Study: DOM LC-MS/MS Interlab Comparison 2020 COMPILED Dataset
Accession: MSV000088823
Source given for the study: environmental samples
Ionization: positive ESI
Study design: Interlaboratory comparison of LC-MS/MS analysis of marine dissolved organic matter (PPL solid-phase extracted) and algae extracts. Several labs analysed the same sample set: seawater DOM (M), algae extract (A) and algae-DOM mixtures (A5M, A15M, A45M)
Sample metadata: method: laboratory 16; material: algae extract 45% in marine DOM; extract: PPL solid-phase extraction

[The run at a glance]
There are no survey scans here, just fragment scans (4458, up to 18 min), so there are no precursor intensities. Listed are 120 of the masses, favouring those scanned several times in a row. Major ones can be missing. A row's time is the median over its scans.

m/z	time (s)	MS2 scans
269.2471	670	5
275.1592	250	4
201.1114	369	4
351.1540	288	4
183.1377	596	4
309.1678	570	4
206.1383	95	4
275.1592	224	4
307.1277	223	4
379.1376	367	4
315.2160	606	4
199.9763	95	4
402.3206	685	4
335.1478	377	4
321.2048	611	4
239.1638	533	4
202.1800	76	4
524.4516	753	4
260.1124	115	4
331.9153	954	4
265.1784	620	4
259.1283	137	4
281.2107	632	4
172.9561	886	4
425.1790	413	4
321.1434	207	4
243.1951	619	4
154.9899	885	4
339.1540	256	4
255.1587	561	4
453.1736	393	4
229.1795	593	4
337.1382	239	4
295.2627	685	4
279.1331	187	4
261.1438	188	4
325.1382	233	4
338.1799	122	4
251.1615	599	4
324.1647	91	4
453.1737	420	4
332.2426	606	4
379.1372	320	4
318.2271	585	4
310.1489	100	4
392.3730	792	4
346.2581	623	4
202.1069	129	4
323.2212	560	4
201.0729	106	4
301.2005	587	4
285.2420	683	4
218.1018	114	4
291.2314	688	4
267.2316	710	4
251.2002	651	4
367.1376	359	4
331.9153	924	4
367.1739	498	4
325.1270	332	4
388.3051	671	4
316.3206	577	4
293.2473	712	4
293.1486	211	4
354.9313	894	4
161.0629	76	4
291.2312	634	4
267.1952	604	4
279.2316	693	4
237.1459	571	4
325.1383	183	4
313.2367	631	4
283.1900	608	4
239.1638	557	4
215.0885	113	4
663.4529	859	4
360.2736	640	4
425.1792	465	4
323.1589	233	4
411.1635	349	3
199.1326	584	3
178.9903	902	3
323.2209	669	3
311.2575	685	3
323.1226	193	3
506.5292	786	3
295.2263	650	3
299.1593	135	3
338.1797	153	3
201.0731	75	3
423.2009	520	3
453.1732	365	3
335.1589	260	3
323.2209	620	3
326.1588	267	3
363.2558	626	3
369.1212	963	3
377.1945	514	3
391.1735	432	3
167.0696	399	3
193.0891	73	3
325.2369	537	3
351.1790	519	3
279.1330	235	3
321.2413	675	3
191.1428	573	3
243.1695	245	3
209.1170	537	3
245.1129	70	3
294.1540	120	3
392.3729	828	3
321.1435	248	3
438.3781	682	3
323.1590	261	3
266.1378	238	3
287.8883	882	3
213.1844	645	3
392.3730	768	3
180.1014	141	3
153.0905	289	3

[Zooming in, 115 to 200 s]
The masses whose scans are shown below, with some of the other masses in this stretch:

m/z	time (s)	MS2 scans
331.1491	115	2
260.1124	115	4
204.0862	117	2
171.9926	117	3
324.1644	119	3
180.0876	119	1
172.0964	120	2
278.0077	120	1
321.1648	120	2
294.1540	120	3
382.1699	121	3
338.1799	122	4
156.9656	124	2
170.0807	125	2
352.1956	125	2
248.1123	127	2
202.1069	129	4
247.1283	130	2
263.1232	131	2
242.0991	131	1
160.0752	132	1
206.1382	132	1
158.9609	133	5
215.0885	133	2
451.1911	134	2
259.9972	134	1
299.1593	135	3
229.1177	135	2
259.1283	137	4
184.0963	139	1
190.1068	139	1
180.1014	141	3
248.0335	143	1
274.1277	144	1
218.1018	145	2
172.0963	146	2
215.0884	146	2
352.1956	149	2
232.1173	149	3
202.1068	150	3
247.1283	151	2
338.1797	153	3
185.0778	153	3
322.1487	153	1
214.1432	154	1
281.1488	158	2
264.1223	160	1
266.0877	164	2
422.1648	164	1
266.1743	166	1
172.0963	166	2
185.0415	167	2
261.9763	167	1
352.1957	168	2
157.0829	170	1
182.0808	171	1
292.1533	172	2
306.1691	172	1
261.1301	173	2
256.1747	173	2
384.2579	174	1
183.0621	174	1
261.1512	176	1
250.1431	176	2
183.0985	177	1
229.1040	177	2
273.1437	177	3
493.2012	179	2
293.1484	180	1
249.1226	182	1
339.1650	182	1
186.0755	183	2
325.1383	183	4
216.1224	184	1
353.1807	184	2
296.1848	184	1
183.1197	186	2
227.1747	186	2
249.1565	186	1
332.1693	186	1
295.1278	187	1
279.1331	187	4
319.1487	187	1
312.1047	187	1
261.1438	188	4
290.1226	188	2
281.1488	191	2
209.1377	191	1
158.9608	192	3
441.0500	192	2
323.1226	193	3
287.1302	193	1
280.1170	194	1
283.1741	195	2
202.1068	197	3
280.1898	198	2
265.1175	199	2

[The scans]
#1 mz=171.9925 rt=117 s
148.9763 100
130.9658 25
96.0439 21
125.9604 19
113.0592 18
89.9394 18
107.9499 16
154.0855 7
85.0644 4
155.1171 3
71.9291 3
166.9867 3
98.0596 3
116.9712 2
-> Reads as inorganic or metal-containing ion.

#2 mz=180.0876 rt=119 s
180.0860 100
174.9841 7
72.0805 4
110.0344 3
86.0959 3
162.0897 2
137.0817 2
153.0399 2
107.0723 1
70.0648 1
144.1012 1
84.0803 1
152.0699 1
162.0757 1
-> Ion formula probably C7H10N5O+. The call may need more than this one scan.

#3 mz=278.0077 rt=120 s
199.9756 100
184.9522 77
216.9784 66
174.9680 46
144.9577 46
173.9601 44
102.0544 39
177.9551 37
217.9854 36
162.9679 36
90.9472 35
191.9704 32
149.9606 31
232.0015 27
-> Reads as inorganic or metal-containing ion.

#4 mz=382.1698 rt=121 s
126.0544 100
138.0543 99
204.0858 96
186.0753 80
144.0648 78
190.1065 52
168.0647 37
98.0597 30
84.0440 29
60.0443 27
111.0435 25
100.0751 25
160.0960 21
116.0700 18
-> Tentatively alpha-Fucp-(1->3)-GlcpNAcOMe, COC1OC(CO)C(O)C(OC2OC(C)C(O)C(O)C2O)C1NC(C)=O or a related isomer (C15H27NO10, [M+H]+).
Annotated peaks:
  60.0443 C2H6NO+
  84.0440 C4H6NO+
  98.0597 C5H8NO+
  100.0751 C5H10NO+
  111.0435 C6H7O2+
  116.0700 C5H10NO2+
  126.0544 C6H8NO2+
  138.0543 C7H8NO2+
  144.0648 C6H10NO3+
  160.0960 C7H14NO3+
  168.0647 C8H10NO3+
  186.0753 C8H12NO4+
  190.1065 C8H16NO4+
  204.0858 C8H14NO5+

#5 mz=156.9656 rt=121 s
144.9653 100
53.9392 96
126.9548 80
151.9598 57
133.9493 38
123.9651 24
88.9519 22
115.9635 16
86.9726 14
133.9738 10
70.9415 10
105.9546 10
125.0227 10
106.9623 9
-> Reads as inorganic or metal-containing ion.

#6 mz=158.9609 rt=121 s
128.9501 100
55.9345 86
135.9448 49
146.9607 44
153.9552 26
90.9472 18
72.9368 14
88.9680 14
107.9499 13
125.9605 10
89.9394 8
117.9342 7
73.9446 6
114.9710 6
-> Reads as inorganic or metal-containing ion.

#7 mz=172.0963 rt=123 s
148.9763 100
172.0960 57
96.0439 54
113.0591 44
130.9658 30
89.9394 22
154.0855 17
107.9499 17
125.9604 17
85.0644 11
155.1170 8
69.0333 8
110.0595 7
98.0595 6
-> Ion formula probably C8H14NO3+. Some main peaks are unassigned, so the spectrum may be mixed.

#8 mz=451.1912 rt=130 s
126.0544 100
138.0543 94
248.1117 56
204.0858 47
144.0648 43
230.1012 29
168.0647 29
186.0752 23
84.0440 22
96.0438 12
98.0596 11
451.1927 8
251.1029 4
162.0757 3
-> Ion formula probably C18H31N2O11+.
Annotated peaks:
  84.0440 C4H6NO+
  96.0438 C5H6NO+
  98.0596 C5H8NO+
  126.0544 C6H8NO2+
  138.0543 C7H8NO2+
  144.0648 C6H10NO3+
  168.0647 C8H10NO3+
  186.0752 C8H12NO4+
  204.0858 C8H14NO5+
  230.1012 C10H16NO5+
  248.1117 C10H18NO6+
  451.1927 C18H31N2O11+ (precursor)

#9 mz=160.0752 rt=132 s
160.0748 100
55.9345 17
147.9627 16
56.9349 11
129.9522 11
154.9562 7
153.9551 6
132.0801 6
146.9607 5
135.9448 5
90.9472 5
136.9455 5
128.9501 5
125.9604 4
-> Ion formula probably C10H10NO+. The call may need more than this one scan.

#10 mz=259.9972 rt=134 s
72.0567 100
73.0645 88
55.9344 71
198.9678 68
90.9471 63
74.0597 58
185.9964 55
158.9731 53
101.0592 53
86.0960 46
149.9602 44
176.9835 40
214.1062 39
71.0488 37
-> Likely iron adduct ion: FeC8H12O6+.

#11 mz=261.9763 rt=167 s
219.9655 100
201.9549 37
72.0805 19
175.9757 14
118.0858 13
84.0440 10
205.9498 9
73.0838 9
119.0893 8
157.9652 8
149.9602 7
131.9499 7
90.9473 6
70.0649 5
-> Likely iron adduct ion: FeC7H10O7+.

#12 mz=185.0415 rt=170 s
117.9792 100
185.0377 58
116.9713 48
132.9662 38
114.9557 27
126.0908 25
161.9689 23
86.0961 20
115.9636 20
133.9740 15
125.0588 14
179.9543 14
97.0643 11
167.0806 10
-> Formula: undetermined. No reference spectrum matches.

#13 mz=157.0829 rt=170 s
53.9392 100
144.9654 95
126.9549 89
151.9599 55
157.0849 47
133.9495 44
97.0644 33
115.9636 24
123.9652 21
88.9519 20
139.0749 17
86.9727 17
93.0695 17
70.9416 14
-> Formula: undetermined. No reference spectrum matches.

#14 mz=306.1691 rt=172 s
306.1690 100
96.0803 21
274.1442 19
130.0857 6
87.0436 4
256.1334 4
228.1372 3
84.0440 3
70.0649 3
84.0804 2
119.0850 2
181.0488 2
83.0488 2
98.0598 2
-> C17H24NO4+; most likely C17H23NO4 as [M+H]+. No structure assigned.
Annotated peaks:
  70.0649 C4H8N+
  83.0488 C5H7O+
  84.0440 C4H6NO+
  84.0804 C5H10N+
  87.0436 C4H7O2+
  96.0803 C6H10N+
  98.0598 C5H8NO+
  119.0850 C9H11+
  130.0857 C6H12NO2+
  181.0488 C9H9O4+
  228.1372 C15H18NO+ loss of C2H6O3
  256.1334 C16H18NO2+
  306.1690 C17H24NO4+ (precursor)
Possible structures for C17H23NO4 [M+H]+ (probability):
  COC1CC=C2CCN3CCCC4(O)COC(=O)C=C4C23C1, p=18%
  none of these, p=82%

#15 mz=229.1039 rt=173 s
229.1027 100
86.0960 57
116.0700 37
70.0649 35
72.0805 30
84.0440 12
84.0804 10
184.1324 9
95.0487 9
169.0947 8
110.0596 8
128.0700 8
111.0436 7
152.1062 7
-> Low-mass fragments fit 152.1062 C9H14NO+, 110.0596 C6H8NO+, 86.0960 C5H12N+, 84.0804 C5H10N+, 84.0440 C4H6NO+, 72.0805 C4H10N+, 70.0649 C4H8N+. Commonly read as 86.0960 (leucine or isoleucine immonium), 84.0804 (lysine or pipecolate immonium), 84.0440 (glutamate or glutamine fragment), though other structures fit. Formula: undetermined. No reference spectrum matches.

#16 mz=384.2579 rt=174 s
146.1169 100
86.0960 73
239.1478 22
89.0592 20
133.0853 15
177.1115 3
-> Ion formula probably C17H38NO8+.
Annotated peaks:
  86.0960 C5H12N+
  89.0592 C4H9O2+
  133.0853 C6H13O3+
  146.1169 C7H16NO2+
  239.1478 C10H23O6+

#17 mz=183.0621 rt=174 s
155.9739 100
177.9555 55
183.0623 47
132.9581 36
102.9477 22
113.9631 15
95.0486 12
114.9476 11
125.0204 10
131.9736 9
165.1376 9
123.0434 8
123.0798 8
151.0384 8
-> Formula: undetermined. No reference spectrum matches.

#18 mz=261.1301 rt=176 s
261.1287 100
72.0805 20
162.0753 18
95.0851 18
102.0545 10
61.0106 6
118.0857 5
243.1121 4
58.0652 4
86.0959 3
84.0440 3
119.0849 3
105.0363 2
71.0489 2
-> Low-mass fragments fit 119.0849 C9H11+, 118.0857 C5H12NO2+, 102.0545 C4H8NO2+, 95.0851 C7H11+, 86.0959 C5H12N+, 84.0440 C4H6NO+, 72.0805 C4H10N+, 71.0489 C4H7O+, 58.0652 C3H8N+. Formula: undetermined. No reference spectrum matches.

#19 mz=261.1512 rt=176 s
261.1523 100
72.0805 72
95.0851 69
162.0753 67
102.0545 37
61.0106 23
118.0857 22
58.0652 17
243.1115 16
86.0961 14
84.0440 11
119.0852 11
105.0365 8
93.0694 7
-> Low-mass fragments fit 118.0857 C5H12NO2+, 95.0851 C7H11+, 72.0805 C4H10N+, 58.0652 C3H8N+. Formula: undetermined. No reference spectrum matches.

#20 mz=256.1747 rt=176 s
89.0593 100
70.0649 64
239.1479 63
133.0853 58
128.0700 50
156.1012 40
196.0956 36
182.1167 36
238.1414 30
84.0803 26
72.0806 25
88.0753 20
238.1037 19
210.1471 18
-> Ion formula probably C10H26NO6+.
Annotated peaks:
  70.0649 C4H8N+
  72.0806 C4H10N+
  84.0803 C5H10N+
  88.0753 C4H10NO+
  89.0593 C4H9O2+
  128.0700 C6H10NO2+
  133.0853 C6H13O3+
  156.1012 C8H14NO2+
  239.1479 C10H23O6+ loss of NH3

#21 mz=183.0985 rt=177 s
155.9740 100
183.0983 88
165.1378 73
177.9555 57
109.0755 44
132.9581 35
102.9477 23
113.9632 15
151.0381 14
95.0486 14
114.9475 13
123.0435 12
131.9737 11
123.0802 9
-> Ion formula probably C6H11N6O+. The call may need more than this one scan. Some main peaks are unassigned, so the spectrum may be mixed.

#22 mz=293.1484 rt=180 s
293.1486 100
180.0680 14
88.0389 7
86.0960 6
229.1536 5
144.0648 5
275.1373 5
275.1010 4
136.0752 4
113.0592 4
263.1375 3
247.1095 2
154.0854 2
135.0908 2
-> Ion formula probably C15H21N2O4+. This scan alone may not settle the call.
Annotated peaks:
  86.0960 C5H12N+
  88.0389 C3H6NO2+
  113.0592 C6H9O2+
  135.0908 C8H11N2+
  136.0752 C8H10NO+
  144.0648 C6H10NO3+
  154.0854 C8H12NO2+
  180.0680 C12H8N2+•
  263.1375 C14H19N2O3+ loss of CH2O
  275.1373 C15H19N2O3+ loss of H2O
  293.1486 C15H21N2O4+ (precursor)

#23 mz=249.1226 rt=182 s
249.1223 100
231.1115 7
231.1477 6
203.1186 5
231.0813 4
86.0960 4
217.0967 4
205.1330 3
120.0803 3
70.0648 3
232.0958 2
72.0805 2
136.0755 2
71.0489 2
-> Ion formula probably C13H17N2O3+.
Annotated peaks:
  70.0648 C4H8N+
  71.0489 C4H7O+
  72.0805 C4H10N+
  86.0960 C5H12N+
  120.0803 C8H10N+
  136.0755 C8H10NO+
  205.1330 C12H17N2O+ loss of CO2
  217.0967 C12H13N2O2+ loss of CH4O
  231.1115 C13H15N2O2+ loss of H2O
  232.0958 C13H14NO3+ loss of NH3
  249.1223 C13H17N2O3+ (precursor)

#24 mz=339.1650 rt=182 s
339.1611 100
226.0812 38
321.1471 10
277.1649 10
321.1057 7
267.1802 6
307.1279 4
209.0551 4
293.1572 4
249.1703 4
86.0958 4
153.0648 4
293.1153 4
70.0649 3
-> Low-mass fragments fit 86.0958 C5H12N+, 70.0649 C4H8N+. Candidate ion formulas, none certain: C15H23N4O5+, score 0.15. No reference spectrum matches.

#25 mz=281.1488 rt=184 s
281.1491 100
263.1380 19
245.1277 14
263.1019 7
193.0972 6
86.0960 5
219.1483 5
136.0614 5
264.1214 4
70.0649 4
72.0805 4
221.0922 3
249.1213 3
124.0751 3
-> Ion formula probably C14H21N2O4+. This scan alone may not settle the call.
Annotated peaks:
  70.0649 C4H8N+
  72.0805 C4H10N+
  86.0960 C5H12N+
  124.0751 C7H10NO+
  193.0972 C10H13N2O2+ loss of C4H8O2
  219.1483 C13H19N2O+ loss of CH2O3
  221.0922 C11H13N2O3+ loss of C3H8O
  245.1277 C14H17N2O2+ loss of 2 H2O
  263.1380 C14H19N2O3+ loss of H2O
  264.1214 C14H18NO4+ loss of NH3
  281.1491 C14H21N2O4+ (precursor)

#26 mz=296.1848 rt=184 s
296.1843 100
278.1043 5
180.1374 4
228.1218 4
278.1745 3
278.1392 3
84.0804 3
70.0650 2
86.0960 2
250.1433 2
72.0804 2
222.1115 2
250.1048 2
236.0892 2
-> Ion formula probably C16H26NO4+.
Annotated peaks:
  70.0650 C4H8N+
  72.0804 C4H10N+
  84.0804 C5H10N+
  86.0960 C5H12N+
  180.1374 C11H18NO+
  222.1115 C12H16NO3+ loss of C4H10O
  228.1218 C11H18NO4+ loss of C5H8
  250.1433 C14H20NO3+ loss of C2H6O
  278.1745 C16H24NO3+ loss of H2O
  296.1843 C16H26NO4+ (precursor)

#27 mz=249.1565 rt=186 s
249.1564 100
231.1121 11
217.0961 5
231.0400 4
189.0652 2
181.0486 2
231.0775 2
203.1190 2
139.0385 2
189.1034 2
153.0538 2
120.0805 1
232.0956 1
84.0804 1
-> The ion is C12H22N2NaO2+. Another ion of the same compound would help confirm this.

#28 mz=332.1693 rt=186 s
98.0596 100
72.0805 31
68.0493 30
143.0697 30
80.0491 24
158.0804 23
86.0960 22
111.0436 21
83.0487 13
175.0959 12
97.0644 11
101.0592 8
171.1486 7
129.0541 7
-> C15H26NO7+; most likely C15H25NO7 as [M+H]+. No structure assigned.
Annotated peaks:
  68.0493 C4H6N+
  72.0805 C4H10N+
  80.0491 C5H6N+
  83.0487 C5H7O+
  86.0960 C5H12N+
  97.0644 C6H9O+
  98.0596 C5H8NO+
  101.0592 C5H9O2+
  111.0436 C6H7O2+
  129.0541 C6H9O3+
  143.0697 C7H11O3+
  158.0804 C7H12NO3+
  175.0959 C8H15O4+

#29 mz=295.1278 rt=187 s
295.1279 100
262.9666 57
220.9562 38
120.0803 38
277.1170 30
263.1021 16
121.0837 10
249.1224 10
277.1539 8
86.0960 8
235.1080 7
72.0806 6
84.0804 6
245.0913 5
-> C14H19N2O5+; most likely C14H18N2O5 as [M+H]+. No structure assigned.
Annotated peaks:
  72.0806 C4H10N+
  84.0804 C5H10N+
  86.0960 C5H12N+
  120.0803 C8H10N+
  235.1080 C12H15N2O3+ loss of C2H4O2
  245.0913 C13H13N2O3+
  249.1224 C13H17N2O3+ loss of CH2O2
  263.1021 C13H15N2O4+ loss of CH4O
  277.1170 C14H17N2O4+ loss of H2O
  295.1279 C14H19N2O5+ (precursor)
Possible structures for C14H18N2O5 [M+H]+ (probability):
  NC(=O)CCC(NC(Cc1ccccc1)C(=O)O)C(=O)O, p=13%
  Aspartame, COC(=O)C(Cc1ccccc1)NC(=O)C(N)CC(=O)O, p=7%
  none of these, p=80%

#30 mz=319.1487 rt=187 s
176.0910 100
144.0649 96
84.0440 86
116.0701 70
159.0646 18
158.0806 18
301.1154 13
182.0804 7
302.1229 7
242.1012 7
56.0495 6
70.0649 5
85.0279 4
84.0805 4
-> C13H23N2O7+; most likely C13H22N2O7 as [M+H]+. No structure assigned. Class: Carboxylic acids and derivatives.
Annotated peaks:
  56.0495 C3H6N+
  70.0649 C4H8N+
  84.0440 C4H6NO+
  84.0805 C5H10N+
  85.0279 C4H5O2+
  116.0701 C5H10NO2+
  144.0649 C6H10NO3+
  158.0806 C7H12NO3+
  159.0646 C7H11O4+
  176.0910 C7H14NO4+
  182.0804 C9H12NO3+
  242.1012 C11H16NO5+ loss of C2H7NO2
  301.1154 C13H19NO7+•
  302.1229 C13H20NO7+ loss of NH3
Possible structures for C13H22N2O7 [M+H]+ (probability):
  COC(=O)CCC(NC(=O)CCC(N)C(=O)OC)C(=O)OC, p=47%
  none of these, p=53%

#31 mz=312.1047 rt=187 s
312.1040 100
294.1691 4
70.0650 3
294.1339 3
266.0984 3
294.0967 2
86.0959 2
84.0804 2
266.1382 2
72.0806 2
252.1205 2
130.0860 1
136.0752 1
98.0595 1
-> Ion formula probably C12H19NNaO7+. Another ion of the same compound would help confirm this.
Annotated peaks:
  70.0650 C4H8N+
  72.0806 C4H10N+
  84.0804 C5H10N+
  86.0959 C5H12N+
  98.0595 C5H8NO+
  130.0860 C6H12NO2+
  136.0752 C8H10NO+
  266.0984 C11H17NNaO5+ loss of CH2O2
  312.1040 C12H19NNaO7+ (precursor)

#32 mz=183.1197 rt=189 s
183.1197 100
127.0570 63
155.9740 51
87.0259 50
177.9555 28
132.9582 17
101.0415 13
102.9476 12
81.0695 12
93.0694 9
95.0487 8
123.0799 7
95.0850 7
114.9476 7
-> Ion formula probably C11H19S+. This scan alone may not settle the call.
Annotated peaks:
  81.0695 C6H9+
  87.0259 C4H7S+ loss of C7H12
  93.0694 C7H9+ loss of C4H10S
  95.0850 C7H11+ loss of C4H8S
  101.0415 C5H9S+ loss of C6H10
  127.0570 C7H11S+ loss of C4H8
  183.1197 C11H19S+ (precursor)

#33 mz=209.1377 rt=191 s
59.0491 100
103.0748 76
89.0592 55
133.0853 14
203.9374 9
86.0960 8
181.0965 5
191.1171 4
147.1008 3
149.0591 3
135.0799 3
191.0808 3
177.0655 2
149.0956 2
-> Likely COCCOCCOCCOCCO (C9H20O5, [M+H]+). Class: Organooxygen compounds.
Annotated peaks:
  59.0491 C3H7O+
  89.0592 C4H9O2+
  103.0748 C5H11O2+ from *CCOCCOC
  133.0853 C6H13O3+ loss of C3H8O2
Possible structures for C9H20O5 [M+H]+ (probability):
  COCCOCCOCCOCCO, p=81%
  none of these, p=19%

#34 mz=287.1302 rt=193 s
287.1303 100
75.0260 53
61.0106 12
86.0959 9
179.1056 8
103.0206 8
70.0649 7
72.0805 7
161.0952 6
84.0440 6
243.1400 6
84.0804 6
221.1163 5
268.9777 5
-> Neutral losses: CO2 to 243.1400. Low-mass fragments fit 86.0959 C5H12N+, 84.0804 C5H10N+, 84.0440 C4H6NO+, 72.0805 C4H10N+, 70.0649 C4H8N+. Commonly read as 86.0959 (leucine or isoleucine immonium), though other structures fit. Formula: undetermined. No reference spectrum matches.

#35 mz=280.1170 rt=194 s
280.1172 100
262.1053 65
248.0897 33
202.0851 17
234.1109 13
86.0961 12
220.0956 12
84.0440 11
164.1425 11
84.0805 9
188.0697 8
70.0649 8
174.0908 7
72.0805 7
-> The ion is C14H18NO5+.
Annotated peaks:
  70.0649 C4H8N+
  72.0805 C4H10N+
  84.0440 C4H6NO+
  84.0805 C5H10N+
  86.0961 C5H12N+
  164.1425 C11H18N+
  174.0908 C11H12NO+
  188.0697 C11H10NO2+ loss of C3H8O3
  202.0851 C12H12NO2+ loss of C2H6O3
  220.0956 C12H14NO3+ loss of C2H4O2
  234.1109 C13H16NO3+ loss of CH2O2
  280.1172 C14H18NO5+ (precursor)

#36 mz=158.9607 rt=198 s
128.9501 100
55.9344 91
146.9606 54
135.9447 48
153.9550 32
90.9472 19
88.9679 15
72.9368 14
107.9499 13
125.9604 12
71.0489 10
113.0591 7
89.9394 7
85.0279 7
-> Reads as inorganic or metal-containing ion.

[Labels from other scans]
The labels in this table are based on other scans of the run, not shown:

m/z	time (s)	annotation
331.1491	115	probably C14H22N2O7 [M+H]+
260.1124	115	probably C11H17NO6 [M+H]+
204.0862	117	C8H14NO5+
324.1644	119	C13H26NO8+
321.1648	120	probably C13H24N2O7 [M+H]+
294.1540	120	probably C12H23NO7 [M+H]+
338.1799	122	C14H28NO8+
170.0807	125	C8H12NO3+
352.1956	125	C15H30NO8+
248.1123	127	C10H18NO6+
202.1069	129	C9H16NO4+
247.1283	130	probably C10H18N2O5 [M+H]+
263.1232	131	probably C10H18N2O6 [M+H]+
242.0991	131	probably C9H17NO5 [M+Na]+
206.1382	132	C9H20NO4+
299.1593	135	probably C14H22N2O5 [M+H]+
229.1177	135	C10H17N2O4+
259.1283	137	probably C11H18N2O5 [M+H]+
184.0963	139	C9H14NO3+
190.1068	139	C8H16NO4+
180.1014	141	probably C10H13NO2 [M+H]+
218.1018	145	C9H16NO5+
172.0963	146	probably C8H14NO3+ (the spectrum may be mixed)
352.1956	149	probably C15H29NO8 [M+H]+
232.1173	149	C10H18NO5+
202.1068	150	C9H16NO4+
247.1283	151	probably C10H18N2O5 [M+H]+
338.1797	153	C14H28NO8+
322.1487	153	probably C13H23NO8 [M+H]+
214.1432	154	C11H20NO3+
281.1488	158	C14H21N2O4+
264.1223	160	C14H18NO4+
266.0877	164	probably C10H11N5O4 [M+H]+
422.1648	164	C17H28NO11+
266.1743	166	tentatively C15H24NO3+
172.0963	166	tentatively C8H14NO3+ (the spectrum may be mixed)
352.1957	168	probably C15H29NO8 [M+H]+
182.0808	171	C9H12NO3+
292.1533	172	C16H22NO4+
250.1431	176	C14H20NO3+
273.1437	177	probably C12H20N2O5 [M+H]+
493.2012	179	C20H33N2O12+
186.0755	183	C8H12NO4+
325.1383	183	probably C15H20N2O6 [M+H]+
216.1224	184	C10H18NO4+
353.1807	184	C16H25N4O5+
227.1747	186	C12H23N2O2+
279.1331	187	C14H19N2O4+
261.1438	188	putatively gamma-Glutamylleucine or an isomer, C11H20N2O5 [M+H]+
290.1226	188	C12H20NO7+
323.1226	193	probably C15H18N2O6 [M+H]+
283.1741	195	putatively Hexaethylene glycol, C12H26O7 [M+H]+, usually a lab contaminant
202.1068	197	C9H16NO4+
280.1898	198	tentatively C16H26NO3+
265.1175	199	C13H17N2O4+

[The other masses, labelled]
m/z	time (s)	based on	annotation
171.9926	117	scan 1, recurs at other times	probably an inorganic or metal-containing ion (perhaps background, or a peak's tail)
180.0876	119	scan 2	tentatively C7H10N5O+
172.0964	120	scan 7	tentatively C8H14NO3+ (the spectrum may be mixed)
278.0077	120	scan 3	probably an inorganic or metal-containing ion
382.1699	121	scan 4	tentatively alpha-Fucp-(1->3)-GlcpNAcOMe or an isomer, C15H27NO10 [M+H]+
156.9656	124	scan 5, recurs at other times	probably an inorganic or metal-containing ion (perhaps background, or a peak's tail)
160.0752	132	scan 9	tentatively C10H10NO+
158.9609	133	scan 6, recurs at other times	probably an inorganic or metal-containing ion (perhaps background, or a peak's tail)
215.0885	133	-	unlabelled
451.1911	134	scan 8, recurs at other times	tentatively C18H31N2O11+ (perhaps background, or a peak's tail)
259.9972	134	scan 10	probably an iron adduct ion
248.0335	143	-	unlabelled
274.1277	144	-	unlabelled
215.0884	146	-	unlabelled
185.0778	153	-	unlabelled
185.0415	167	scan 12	unlabelled
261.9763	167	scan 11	probably an iron adduct ion
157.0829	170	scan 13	unlabelled
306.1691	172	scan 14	probably C17H23NO4 [M+H]+
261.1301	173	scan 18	unlabelled
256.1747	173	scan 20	tentatively C10H26NO6+, in a PEG-type series, so probably a contaminant
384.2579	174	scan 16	tentatively C17H38NO8+
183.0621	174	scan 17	unlabelled
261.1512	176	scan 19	unlabelled
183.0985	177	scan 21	tentatively C6H11N6O+ (the spectrum may be mixed)
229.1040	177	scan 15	unlabelled
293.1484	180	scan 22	tentatively C15H21N2O4+
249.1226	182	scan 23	tentatively C13H17N2O3+
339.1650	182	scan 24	unlabelled
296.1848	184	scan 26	tentatively C16H26NO4+
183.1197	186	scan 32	tentatively C11H19S+
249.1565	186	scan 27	probably C12H22N2NaO2+
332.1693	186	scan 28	probably C15H25NO7 [M+H]+
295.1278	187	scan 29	probably C14H18N2O5 [M+H]+
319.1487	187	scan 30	probably C13H22N2O7 [M+H]+
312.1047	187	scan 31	tentatively C12H19NNaO7+
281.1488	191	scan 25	tentatively C14H21N2O4+
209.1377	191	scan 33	likely COCCOCCOCCOCCO, C9H20O5 [M+H]+, usually a lab contaminant
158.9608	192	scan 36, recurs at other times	probably an inorganic or metal-containing ion (perhaps background, or a peak's tail)
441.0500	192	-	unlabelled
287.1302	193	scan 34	unlabelled
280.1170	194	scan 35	C14H18NO5+